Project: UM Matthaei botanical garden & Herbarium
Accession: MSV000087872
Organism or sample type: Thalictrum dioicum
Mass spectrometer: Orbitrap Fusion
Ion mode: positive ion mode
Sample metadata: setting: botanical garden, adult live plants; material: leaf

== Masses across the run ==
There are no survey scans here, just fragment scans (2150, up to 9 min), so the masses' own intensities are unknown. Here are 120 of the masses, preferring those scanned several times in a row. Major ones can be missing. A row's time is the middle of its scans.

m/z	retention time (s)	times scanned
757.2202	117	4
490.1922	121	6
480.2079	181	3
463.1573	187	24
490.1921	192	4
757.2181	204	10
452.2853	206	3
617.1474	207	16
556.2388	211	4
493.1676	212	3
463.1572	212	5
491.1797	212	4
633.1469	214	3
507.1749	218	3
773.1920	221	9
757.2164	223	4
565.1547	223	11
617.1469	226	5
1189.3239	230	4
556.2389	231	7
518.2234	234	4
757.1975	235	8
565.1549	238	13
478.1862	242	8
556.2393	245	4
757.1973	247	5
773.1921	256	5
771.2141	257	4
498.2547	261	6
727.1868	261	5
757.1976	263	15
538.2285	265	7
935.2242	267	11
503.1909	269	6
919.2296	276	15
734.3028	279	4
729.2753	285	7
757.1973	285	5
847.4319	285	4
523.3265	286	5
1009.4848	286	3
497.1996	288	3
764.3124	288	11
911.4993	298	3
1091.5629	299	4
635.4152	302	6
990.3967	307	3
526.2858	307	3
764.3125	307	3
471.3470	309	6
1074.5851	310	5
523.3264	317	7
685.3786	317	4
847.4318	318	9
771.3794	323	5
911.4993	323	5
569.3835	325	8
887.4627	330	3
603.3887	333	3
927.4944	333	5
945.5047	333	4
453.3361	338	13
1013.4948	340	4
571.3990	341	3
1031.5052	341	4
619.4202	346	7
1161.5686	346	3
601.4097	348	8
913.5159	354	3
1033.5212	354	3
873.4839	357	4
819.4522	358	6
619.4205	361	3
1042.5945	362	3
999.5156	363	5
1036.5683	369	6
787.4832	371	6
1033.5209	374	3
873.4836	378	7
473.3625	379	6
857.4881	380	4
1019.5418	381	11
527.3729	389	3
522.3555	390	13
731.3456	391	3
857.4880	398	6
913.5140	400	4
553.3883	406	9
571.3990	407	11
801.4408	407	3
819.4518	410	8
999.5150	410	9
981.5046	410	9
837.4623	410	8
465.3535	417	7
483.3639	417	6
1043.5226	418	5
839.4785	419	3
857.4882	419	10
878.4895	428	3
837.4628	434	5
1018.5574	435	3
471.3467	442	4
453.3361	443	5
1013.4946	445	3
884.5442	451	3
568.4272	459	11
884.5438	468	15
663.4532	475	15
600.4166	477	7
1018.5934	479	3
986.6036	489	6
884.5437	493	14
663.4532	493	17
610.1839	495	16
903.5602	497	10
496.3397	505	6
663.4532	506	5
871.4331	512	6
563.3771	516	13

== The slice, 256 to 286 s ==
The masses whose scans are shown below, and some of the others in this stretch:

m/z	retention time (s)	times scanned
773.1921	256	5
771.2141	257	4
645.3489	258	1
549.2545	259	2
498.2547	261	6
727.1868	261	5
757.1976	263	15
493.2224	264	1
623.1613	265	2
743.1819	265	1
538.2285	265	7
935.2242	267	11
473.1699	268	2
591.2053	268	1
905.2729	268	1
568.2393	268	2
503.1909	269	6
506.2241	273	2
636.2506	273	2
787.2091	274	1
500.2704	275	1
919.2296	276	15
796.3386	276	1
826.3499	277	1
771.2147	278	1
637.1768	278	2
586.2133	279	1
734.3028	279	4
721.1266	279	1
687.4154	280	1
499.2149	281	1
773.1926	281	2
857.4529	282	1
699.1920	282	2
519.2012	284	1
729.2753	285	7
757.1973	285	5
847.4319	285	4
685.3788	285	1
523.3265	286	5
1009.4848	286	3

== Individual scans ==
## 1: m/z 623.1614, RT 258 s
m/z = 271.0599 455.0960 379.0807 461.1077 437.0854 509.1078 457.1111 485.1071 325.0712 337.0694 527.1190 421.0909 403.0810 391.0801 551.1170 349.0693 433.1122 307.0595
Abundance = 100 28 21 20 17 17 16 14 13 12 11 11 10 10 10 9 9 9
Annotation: Ion formula probably C28H31O16+. Estimated probability 0.89.
Peak assignments:
551.1170: C28H23O12+
527.1190: C26H23O12+
509.1078: C26H21O11+
485.1071: C24H21O11+
461.1077: C22H21O11+
455.0960: C23H19O10+
433.1122: C21H21O10+
379.0807: C21H15O7+
325.0712: C18H13O6+
307.0595: C18H11O5+
271.0599: C15H11O5+

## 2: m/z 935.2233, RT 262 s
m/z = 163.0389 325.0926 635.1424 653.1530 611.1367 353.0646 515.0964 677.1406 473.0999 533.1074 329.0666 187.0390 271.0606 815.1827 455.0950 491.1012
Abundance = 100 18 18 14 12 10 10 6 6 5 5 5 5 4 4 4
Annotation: Ion C45H43O22+, likely [M+H]+ of C45H42O22; structure open. Estimated probability 0.91.
Possible structures for C45H42O22 [M+H]+ (probability):
O=C(C=Cc1ccc(O)c(O)c1)OC1C(c2c(O)c(C3OC(CO)C(O)C(O)C3OC(=O)C=Cc3ccc(O)c(O)c3)c3oc(-c4ccc(O)c(O)c4)cc(=O)c3c2O)OC(CO)C(O)C1O (in silico), p=17%
not listed, p=83%
Peak assignments:
815.1827: C41H35O18+
653.1530: C32H29O15+
635.1424: C32H27O14+
533.1074: C28H21O11+
515.0964: C28H19O10+
473.0999: C12H25O19+
353.0646: C19H13O7+
329.0666: C17H13O7+
325.0926: C15H17O8+
271.0606: C15H11O5+
187.0390: C11H7O3+
163.0389: C9H7O3+

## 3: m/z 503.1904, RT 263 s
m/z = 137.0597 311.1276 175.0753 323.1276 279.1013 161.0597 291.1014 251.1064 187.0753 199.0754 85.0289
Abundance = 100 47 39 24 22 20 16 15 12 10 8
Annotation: The ion is C26H31O10+. Estimated probability 1.00.
Peak assignments:
323.1276: C20H19O4+
311.1276: C19H19O4+
291.1014: C19H15O3+
279.1013: C18H15O3+
251.1064: C17H15O2+
199.0754: C13H11O2+
187.0753: C12H11O2+
175.0753: C11H11O2+
161.0597: C10H9O2+
137.0597: C8H9O2+
85.0289: C4H5O2+

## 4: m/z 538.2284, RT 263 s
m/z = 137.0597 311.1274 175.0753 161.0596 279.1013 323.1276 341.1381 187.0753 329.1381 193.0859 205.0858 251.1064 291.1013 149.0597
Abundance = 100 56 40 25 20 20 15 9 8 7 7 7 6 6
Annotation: Neutral formula C26H32O11 ([M+NH4]+); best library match Dehydrodiconiferyl alcohol 4-O-beta-D-glucopyranoside, SMILES COc1cc(C2Oc3c(OC)cc(C=CCO)cc3C2CO)ccc1OC1OC(CO)C(O)C(O)C1O. Regioisomers cannot be ruled out by MS2. Compound class: 2-arylbenzofuran flavonoids.
Peak assignments:
341.1381: C20H21O5+
329.1381: C19H21O5+
311.1274: C19H19O4+
291.1013: C19H15O3+
279.1013: C18H15O3+
251.1064: C17H15O2+
205.0858: C12H13O3+
193.0859: C11H13O3+
187.0753: C12H11O2+
175.0753: C11H11O2+
161.0596: C10H9O2+
149.0597: C9H9O2+
137.0597: C8H9O2+

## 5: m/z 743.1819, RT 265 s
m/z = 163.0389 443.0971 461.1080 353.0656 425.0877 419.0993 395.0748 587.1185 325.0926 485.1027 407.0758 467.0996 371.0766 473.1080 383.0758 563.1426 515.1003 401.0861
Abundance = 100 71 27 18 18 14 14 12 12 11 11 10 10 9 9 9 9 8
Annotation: Ion formula probably C35H35O18+. Estimated probability 0.63.
Possible structures for C35H34O18 [M+H]+ (probability):
O=C(C=Cc1ccc(O)c(O)c1)OCC1OC(Oc2cc3c(O)cc(=O)cc-3oc2-c2ccc(O)c(O)c2)C(OC2OCC(O)C(O)C2O)C(O)C1O, p=14%
not listed, p=86%
Peak assignments:
473.1080: C23H21O11+
461.1080: C22H21O11+
443.0971: C22H19O10+
425.0877: C22H17O9+
407.0758: C22H15O8+
401.0861: C20H17O9+
395.0748: C21H15O8+
383.0758: C20H15O8+
371.0766: C19H15O8+
353.0656: C19H13O7+
325.0926: C15H17O8+
163.0389: C9H7O3+

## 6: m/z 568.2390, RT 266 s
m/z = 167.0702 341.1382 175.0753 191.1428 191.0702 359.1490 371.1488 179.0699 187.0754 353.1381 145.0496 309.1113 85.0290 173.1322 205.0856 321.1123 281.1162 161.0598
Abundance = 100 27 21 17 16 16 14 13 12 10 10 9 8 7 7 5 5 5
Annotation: Tentatively Scorzonoside, COc1cc(C2Oc3c(OC)cc(C=CCO)cc3C2CO)cc(OC)c1OC1OC(CO)C(O)C(O)C1O or a related isomer (C27H34O12, [M+NH4]+). Estimated probability 0.52. Likely class: 2-arylbenzofuran flavonoids.
Possible structures for C27H34O12 [M+NH4]+ (probability):
Scorzonoside, COc1cc(C2Oc3c(OC)cc(C=CCO)cc3C2CO)cc(OC)c1OC1OC(CO)C(O)C(O)C1O, p=13%
COc1cc(C2Oc3c(OC)cc(C=CCO)cc3C2COC2OC(CO)C(O)C(O)C2O)cc(OC)c1O, p=4%
not listed, p=83%
Peak assignments:
371.1488: C21H23O6+
359.1490: C20H23O6+
341.1382: C20H21O5+
309.1113: C19H17O4+
281.1162: C18H17O3+
205.0856: C12H13O3+
191.1428: C13H19O+
191.0702: C11H11O3+
187.0754: C12H11O2+
179.0699: C10H11O3+
175.0753: C11H11O2+
167.0702: C9H11O3+
161.0598: C10H9O2+
85.0290: C4H5O2+

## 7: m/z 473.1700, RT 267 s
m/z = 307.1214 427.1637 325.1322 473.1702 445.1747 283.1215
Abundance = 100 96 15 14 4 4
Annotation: Precursor loses CH2O2 to 427.1637. Candidate ion formulas, none certain: C19H29N4O8S+ 0.21.

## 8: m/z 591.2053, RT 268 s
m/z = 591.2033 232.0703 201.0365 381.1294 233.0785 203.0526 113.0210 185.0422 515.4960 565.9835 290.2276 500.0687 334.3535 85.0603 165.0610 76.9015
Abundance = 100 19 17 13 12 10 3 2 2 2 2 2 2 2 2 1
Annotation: Ion C27H36NaO13+, likely [M+Na]+ of C27H36O13; structure open. Estimated probability 0.94.
Possible structures for C27H36O13 [M+Na]+ (probability):
Guaiacylglycerol beta-sinapyl ether 7-O-glucoside, COc1cc(C(OC2OC(CO)C(O)C(O)C2O)C(CO)Oc2c(OC)cc(C=CCO)cc2OC)ccc1O, p=46%
COc1cc(C=CCO)ccc1OC(CO)C(OC1OC(CO)C(O)C(O)C1O)c1cc(OC)c(O)c(OC)c1, p=13%
Citrusin B, COc1cc(C(O)C(CO)Oc2c(OC)cc(C=CCO)cc2OC)ccc1OC1OC(CO)C(O)C(O)C1O, p=6%
not listed, p=35%
Peak assignments:
591.2033: precursor
233.0785: C11H14NaO4+
232.0703: C11H13NaO4+•
203.0526: C6H12NaO6+
201.0365: C6H10NaO6+
185.0422: C6H10NaO5+
113.0210: C3H6NaO3+

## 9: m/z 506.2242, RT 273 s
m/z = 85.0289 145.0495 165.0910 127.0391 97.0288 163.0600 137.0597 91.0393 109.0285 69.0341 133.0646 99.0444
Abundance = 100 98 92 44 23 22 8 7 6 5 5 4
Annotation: Level 3: related to the [M+NH4]+ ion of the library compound, C=CCc1ccc(OC2OC(COC3OC(CO)C(O)C(O)C3O)C(O)C(O)C2O)c(O)c1, with +CH2 (+14.0157 Da). 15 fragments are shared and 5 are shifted. Ion C22H36NO12+, neutral C22H32O12. Likely change: one more CH2 (methylated form or homolog). The scaffold is a hypothesis.
Peak assignments:
165.0910: C10H13O2+
163.0600: C6H11O5+
137.0597: C8H9O2+
133.0646: C9H9O+
109.0285: C6H5O2+
99.0444: C5H7O2+
97.0288: C5H5O2+
91.0393: C3H7O3+
85.0289: C4H5O2+
69.0341: C4H5O+

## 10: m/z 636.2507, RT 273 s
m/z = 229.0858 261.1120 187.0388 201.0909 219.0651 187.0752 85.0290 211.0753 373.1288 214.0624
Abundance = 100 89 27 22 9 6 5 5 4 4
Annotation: Candidate ion formulas, none certain: C27H42NO16+ 0.73. If right, neutral C27H38O16, [M+NH4]+. Under C27H42NO16+: fragments: 261.1120 C15H17O4+, 229.0858 C14H13O3+, 219.0651 C12H11O4+, 211.0753 C14H11O2+, 201.0909 C13H13O2+, 187.0752 C12H11O2+, 187.0388 C11H7O3+, 85.0290 C4H5O2+.

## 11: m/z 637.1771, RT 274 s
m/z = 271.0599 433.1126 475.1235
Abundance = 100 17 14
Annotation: Ion C29H33O16+, likely [M+H]+ of C29H32O16; structure open. Estimated probability 0.73.
Possible structures for C29H32O16 [M+H]+ (probability):
CC(=O)OCC1OC(Oc2cc(O)c3c(=O)cc(-c4ccc(OC5OC(CO)C(O)C(O)C5O)cc4)oc3c2)C(O)C(O)C1O, p=11%
not listed, p=89%
Peak assignments:
475.1235: C23H23O11+
433.1126: C21H21O10+
271.0599: C15H11O5+

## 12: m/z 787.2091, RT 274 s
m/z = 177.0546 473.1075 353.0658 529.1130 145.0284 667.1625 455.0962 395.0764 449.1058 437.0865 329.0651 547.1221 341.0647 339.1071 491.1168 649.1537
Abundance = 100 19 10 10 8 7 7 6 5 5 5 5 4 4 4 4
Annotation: Ion C37H39O19+, likely [M+H]+ of C37H38O19; structure open. Estimated probability 0.96. Likely class: Flavonoids.
Possible structures for C37H38O19 [M+H]+ (probability):
COc1cc(C=CC(=O)OC2C(c3c(O)c(C4OC(CO)C(O)C(O)C4O)c(O)c4c(=O)cc(-c5ccc(O)c(O)c5)oc34)OC(CO)C(O)C2O)ccc1O, p=12%
COc1cc(C=CC(=O)OCC2OC(c3c(O)c(C4OC(CO)C(O)C(O)C4O)c4oc(-c5ccc(O)c(O)c5)cc(=O)c4c3O)C(O)C(O)C2O)ccc1O (in silico), p=4%
COc1cc(C=CC(=O)OC2C(c3c(O)c(C4OC(CO)C(O)C(O)C4O)c4oc(-c5ccc(O)c(O)c5)cc(=O)c4c3O)OC(CO)C(O)C2O)ccc1O, p=3%
not listed, p=81%
Peak assignments:
649.1537: C33H29O14+
547.1221: C29H23O11+
529.1130: C29H21O10+
491.1168: C23H23O12+
473.1075: C23H21O11+
455.0962: C23H19O10+
437.0865: C23H17O9+
395.0764: C21H15O8+
353.0658: C19H13O7+
341.0647: C18H13O7+
339.1071: C16H19O8+
329.0651: C17H13O7+
177.0546: C10H9O3+
145.0284: C9H5O2+

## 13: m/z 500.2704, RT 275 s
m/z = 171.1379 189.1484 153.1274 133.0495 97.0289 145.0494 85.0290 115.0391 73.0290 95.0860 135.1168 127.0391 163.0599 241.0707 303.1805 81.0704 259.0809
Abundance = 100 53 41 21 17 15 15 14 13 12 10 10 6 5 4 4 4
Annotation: Ion C21H42NO12+, likely [M+NH4]+ of C21H38O12; structure open. Estimated probability 0.98.
Peak assignments:
303.1805: C15H27O6+
259.0809: C11H15O7+
241.0707: C11H13O6+
189.1484: C10H21O3+
171.1379: C10H19O2+
163.0599: C6H11O5+
153.1274: C10H17O+
133.0495: C5H9O4+
115.0391: C5H7O3+
97.0289: C5H5O2+
95.0860: C7H11+
85.0290: C4H5O2+
81.0704: C6H9+
73.0290: C3H5O2+

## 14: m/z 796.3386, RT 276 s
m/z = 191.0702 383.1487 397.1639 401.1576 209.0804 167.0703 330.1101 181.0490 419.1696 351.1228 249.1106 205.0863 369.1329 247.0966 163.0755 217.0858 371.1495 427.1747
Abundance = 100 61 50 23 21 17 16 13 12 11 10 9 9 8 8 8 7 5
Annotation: Ion C38H54NO17+, likely [M+NH4]+ of C38H50O17; structure open. Estimated probability 0.99.
Peak assignments:
427.1747: C24H27O7+
419.1696: C22H27O8+
397.1639: C23H25O6+
383.1487: C22H23O6+
371.1495: C21H23O6+
369.1329: C21H21O6+
351.1228: C21H19O5+
330.1101: C18H18O6+•
247.0966: C14H15O4+
217.0858: C13H13O3+
209.0804: C11H13O4+
205.0863: C12H13O3+
191.0702: C11H11O3+
181.0490: C9H9O4+
167.0703: C9H11O3+
163.0755: C10H11O2+

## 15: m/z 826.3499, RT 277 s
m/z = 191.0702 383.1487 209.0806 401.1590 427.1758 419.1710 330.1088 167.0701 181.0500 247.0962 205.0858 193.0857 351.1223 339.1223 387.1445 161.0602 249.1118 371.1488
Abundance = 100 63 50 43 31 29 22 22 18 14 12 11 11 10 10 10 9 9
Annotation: Ion C39H56NO18+, likely [M+NH4]+ of C39H52O18; structure open. Estimated probability 0.93.
Peak assignments:
427.1758: C24H27O7+
419.1710: C22H27O8+
401.1590: C22H25O7+
387.1445: C21H23O7+
383.1487: C22H23O6+
371.1488: C21H23O6+
351.1223: C21H19O5+
339.1223: C20H19O5+
330.1088: C18H18O6+•
249.1118: C14H17O4+
247.0962: C14H15O4+
209.0806: C11H13O4+
205.0858: C12H13O3+
193.0857: C11H13O3+
191.0702: C11H11O3+
181.0500: C9H9O4+
167.0701: C9H11O3+
161.0602: C10H9O2+

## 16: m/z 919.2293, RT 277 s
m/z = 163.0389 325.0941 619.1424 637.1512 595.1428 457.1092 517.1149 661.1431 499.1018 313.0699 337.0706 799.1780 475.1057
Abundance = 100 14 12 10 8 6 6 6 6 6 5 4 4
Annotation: Ion C45H43O21+, likely [M+H]+ of C45H42O21; structure open. Estimated probability 0.95. Likely class: Flavonoids.
Peak assignments:
619.1424: C32H27O13+
595.1428: C30H27O13+
517.1149: C28H21O10+
499.1018: C28H19O9+
457.1092: C30H17O5+
337.0706: C19H13O6+
313.0699: C17H13O6+
163.0389: C9H7O3+

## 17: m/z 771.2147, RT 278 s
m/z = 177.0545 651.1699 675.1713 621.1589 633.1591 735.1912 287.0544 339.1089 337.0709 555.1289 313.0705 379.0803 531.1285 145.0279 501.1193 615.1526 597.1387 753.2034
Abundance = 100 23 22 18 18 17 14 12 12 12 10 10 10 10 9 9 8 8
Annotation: The ion is C37H39O18+. Estimated probability 1.00. Likely class: Flavonoids.
Peak assignments:
753.2034: C37H37O17+ (loss of H2O)
735.1912: C37H35O16+ (loss of 2 H2O)
675.1713: C35H31O14+
651.1699: C33H31O14+
633.1591: C33H29O13+
621.1589: C32H29O13+
531.1285: C29H23O10+
501.1193: C28H21O9+
379.0803: C21H15O7+
339.1089: C16H19O8+
337.0709: C19H13O6+
313.0705: C17H13O6+
287.0544: C15H11O6+
177.0545: C10H9O3+
145.0279: C9H5O2+

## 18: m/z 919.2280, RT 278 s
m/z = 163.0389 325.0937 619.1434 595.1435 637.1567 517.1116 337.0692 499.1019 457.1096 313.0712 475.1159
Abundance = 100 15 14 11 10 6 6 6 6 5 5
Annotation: Ion C45H43O21+, likely [M+H]+ of C45H42O21; structure open. Estimated probability 0.96. Likely class: Flavonoids.
Peak assignments:
637.1567: C32H29O14+
619.1434: C32H27O13+
595.1435: C30H27O13+
517.1116: C28H21O10+
499.1019: C28H19O9+
313.0712: C17H13O6+
163.0389: C9H7O3+

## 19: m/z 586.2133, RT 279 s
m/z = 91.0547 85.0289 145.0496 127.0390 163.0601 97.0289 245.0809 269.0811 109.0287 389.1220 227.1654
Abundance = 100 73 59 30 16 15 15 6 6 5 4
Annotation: Ion C26H36NO14+, likely [M+NH4]+ of C26H32O14; structure open. Estimated probability 0.99.
Peak assignments:
389.1220: C20H21O8+
269.0811: C16H13O4+
245.0809: C14H13O4+
163.0601: C6H11O5+
109.0287: C6H5O2+
97.0289: C5H5O2+
91.0547: C7H7+
85.0289: C4H5O2+

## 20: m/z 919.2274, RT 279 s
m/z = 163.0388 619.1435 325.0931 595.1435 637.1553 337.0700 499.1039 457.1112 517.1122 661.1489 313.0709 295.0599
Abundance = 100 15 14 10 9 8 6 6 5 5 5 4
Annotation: Ion C45H43O21+, likely [M+H]+ of C45H42O21; structure open. Estimated probability 0.96. Likely class: Flavonoids.
Peak assignments:
637.1553: C32H29O14+
619.1435: C32H27O13+
595.1435: C30H27O13+
517.1122: C28H21O10+
499.1039: C28H19O9+
337.0700: C19H13O6+
325.0931: C15H17O8+
313.0709: C17H13O6+
295.0599: C17H11O5+
163.0388: C9H7O3+

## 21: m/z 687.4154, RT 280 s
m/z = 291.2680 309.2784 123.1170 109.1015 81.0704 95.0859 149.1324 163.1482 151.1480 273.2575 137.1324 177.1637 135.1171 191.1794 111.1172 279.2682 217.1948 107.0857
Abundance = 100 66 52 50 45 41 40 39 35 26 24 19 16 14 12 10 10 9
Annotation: Ion C32H63O15+, likely [M+H]+ of C32H62O15; structure open. Estimated probability 0.79.
Peak assignments:
309.2784: C20H37O2+
291.2680: C20H35O+
279.2682: C19H35O+
273.2575: C20H33+
217.1948: C16H25+
191.1794: C14H23+
177.1637: C13H21+
163.1482: C12H19+
151.1480: C11H19+
149.1324: C11H17+
137.1324: C10H17+
123.1170: C9H15+
111.1172: C8H15+
109.1015: C8H13+
107.0857: C8H11+
95.0859: C7H11+
81.0704: C6H9+

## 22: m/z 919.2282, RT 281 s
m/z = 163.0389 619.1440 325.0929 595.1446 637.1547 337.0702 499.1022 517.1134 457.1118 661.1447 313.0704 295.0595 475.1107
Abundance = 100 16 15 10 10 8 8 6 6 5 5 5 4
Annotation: Ion C45H43O21+, likely [M+H]+ of C45H42O21; structure open. Estimated probability 0.96. Likely class: Flavonoids.
Peak assignments:
637.1547: C32H29O14+
619.1440: C32H27O13+
595.1446: C30H27O13+
517.1134: C28H21O10+
499.1022: C28H19O9+
457.1118: C23H21O10+
337.0702: C19H13O6+
325.0929: C15H17O8+
313.0704: C17H13O6+
295.0595: C17H11O5+
163.0389: C9H7O3+

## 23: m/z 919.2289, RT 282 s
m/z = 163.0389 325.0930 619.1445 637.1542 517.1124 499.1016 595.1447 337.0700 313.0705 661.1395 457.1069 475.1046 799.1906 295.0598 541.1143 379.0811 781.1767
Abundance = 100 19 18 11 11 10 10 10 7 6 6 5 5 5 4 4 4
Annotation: Ion C45H43O21+, likely [M+H]+ of C45H42O21; structure open. Estimated probability 0.96. Likely class: Flavonoids.
Peak assignments:
799.1906: C41H35O17+
781.1767: C41H33O16+
661.1395: C30H29O17+
637.1542: C32H29O14+
619.1445: C32H27O13+
595.1447: C30H27O13+
541.1143: C30H21O10+
517.1124: C28H21O10+
499.1016: C28H19O9+
475.1046: C26H19O9+
457.1069: C30H17O5+
379.0811: C21H15O7+
337.0700: C19H13O6+
325.0930: C15H17O8+
313.0705: C17H13O6+
295.0598: C17H11O5+
163.0389: C9H7O3+

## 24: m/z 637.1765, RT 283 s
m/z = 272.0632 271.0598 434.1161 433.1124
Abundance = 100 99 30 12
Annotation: The ion is C29H33O16+. Estimated probability 1.00. Likely class: Flavonoids.
Possible structures (probability):
Pelargonidin 3-(6''-acetylglucoside)-5-glucoside, CC(=O)OCC1OC(Oc2cc3c(OC4OC(CO)C(O)C(O)C4O)cc(O)cc3[o+]c2-c2ccc(O)cc2)C(O)C(O)C1O as [M]+, p=20%
CC(=O)OCC1OC(Oc2cc(O)cc3[o+]c(-c4ccc(O)cc4)c(OC4OC(CO)C(O)C(O)C4O)cc23)C(O)C(O)C1O as [M]+, p=15%
CC(=O)OCC1OC(OC2C(Oc3cc(O)c4c(=O)cc(-c5ccc(O)cc5)oc4c3)OC(CO)C(O)C2O)C(O)C(O)C1O as [M+H]+, p=9%
not listed, p=56%
Peak assignments:
433.1124: C21H21O10+
271.0598: C15H11O5+

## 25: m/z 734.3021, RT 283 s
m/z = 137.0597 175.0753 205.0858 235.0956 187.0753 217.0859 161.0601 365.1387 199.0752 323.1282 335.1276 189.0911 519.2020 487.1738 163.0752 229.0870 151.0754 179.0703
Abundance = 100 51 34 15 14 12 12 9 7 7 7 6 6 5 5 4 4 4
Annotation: Ion C36H48NO15+, likely [M+NH4]+ of C36H44O15; structure open. Estimated probability 0.99.
Peak assignments:
365.1387: C22H21O5+
335.1276: C21H19O4+
323.1282: C20H19O4+
229.0870: C14H13O3+
217.0859: C13H13O3+
205.0858: C12H13O3+
199.0752: C13H11O2+
189.0911: C12H13O2+
187.0753: C12H11O2+
179.0703: C10H11O3+
175.0753: C11H11O2+
163.0752: C10H11O2+
161.0601: C10H9O2+
151.0754: C9H11O2+
137.0597: C8H9O2+

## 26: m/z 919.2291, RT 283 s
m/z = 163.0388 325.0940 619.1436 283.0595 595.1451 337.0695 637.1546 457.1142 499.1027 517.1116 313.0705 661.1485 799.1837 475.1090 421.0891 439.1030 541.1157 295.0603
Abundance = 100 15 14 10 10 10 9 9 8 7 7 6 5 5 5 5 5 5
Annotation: Ion C45H43O21+, likely [M+H]+ of C45H42O21; structure open. Estimated probability 0.96. Likely class: Flavonoids.
Peak assignments:
637.1546: C32H29O14+
619.1436: C32H27O13+
595.1451: C30H27O13+
517.1116: C28H21O10+
499.1027: C28H19O9+
475.1090: C19H23O14+
457.1142: C23H21O10+
439.1030: C23H19O9+
337.0695: C19H13O6+
313.0705: C17H13O6+
295.0603: C17H11O5+
283.0595: C16H11O5+
163.0388: C9H7O3+

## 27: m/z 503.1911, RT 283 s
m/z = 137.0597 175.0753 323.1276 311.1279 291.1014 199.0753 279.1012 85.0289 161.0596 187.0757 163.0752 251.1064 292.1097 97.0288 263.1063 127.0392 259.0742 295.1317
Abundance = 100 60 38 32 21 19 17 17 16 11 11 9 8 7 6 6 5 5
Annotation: This mass peaks at the same time as that of scan 4, and the two masses fit one molecule, C26H32O11, as [M+NH4]+ there and [M+H-H2O]+ here. The ion is then C26H31O10+.
Peak assignments:
323.1276: C20H19O4+
311.1279: C19H19O4+
291.1014: C19H15O3+
279.1012: C18H15O3+
263.1063: C18H15O2+
251.1064: C17H15O2+
199.0753: C13H11O2+
187.0757: C12H11O2+
175.0753: C11H11O2+
163.0752: C10H11O2+
161.0596: C10H9O2+
137.0597: C8H9O2+
97.0288: C5H5O2+
85.0289: C4H5O2+

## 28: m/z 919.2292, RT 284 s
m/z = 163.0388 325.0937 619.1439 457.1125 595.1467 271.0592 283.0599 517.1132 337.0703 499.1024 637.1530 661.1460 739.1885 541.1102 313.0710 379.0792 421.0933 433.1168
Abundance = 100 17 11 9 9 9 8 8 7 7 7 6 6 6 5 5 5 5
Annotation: Ion C45H43O21+, likely [M+H]+ of C45H42O21; structure open. Estimated probability 0.95. Likely class: Flavonoids.
Peak assignments:
739.1885: C36H35O17+
637.1530: C32H29O14+
619.1439: C32H27O13+
595.1467: C30H27O13+
517.1132: C28H21O10+
499.1024: C28H19O9+
457.1125: C23H21O10+
421.0933: C23H17O8+
337.0703: C19H13O6+
313.0710: C17H13O6+
283.0599: C16H11O5+
271.0592: C15H11O5+
163.0388: C9H7O3+

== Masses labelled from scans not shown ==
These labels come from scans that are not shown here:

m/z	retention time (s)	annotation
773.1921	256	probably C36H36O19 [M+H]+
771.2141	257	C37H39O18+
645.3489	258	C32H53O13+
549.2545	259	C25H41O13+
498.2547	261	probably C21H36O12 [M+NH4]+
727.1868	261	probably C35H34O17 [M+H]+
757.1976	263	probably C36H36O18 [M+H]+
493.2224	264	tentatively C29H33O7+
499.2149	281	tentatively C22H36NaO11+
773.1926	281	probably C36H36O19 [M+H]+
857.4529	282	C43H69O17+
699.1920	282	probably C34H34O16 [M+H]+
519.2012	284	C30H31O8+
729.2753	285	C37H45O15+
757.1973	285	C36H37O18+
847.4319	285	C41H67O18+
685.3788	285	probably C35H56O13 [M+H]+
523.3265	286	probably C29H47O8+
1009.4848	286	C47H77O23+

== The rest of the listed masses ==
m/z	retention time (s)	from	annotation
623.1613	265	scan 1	tentatively C28H31O16+
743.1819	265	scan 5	tentatively C35H35O18+
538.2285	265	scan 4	putatively Dehydrodiconiferyl alcohol 4-O-beta-D-glucopyranoside or an isomer, C26H32O11 [M+NH4]+
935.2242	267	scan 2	probably C45H42O22 [M+H]+
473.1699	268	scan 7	not assigned
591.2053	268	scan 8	probably C27H36O13 [M+Na]+
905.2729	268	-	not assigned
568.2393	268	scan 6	tentatively Scorzonoside or an isomer, C27H34O12 [M+NH4]+
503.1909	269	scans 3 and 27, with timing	probably [M+H-H2O]+ of the molecule that gives 538.2285 (C26H32O11)
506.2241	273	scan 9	probably C22H32O12 [M+NH4]+
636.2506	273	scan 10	not assigned
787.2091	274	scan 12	probably C37H38O19 [M+H]+
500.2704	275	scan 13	probably C21H38O12 [M+NH4]+
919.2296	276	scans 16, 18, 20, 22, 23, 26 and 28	probably C45H42O21 [M+H]+
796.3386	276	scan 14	probably C38H50O17 [M+NH4]+
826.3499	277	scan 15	probably C39H52O18 [M+NH4]+
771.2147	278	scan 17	C37H39O18+
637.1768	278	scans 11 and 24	probably C29H32O16 [M+H]+
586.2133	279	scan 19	probably C26H32O14 [M+NH4]+
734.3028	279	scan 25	probably C36H44O15 [M+NH4]+
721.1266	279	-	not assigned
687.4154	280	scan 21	probably C32H62O15 [M+H]+

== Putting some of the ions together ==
- At 265 s, 2 masses probably come from one molecule, putatively Dehydrodiconiferyl alcohol 4-O-beta-D-glucopyranoside or an isomer (C26H32O11): 538.2285 [M+NH4]+ and 503.1909 [M+H-H2O]+.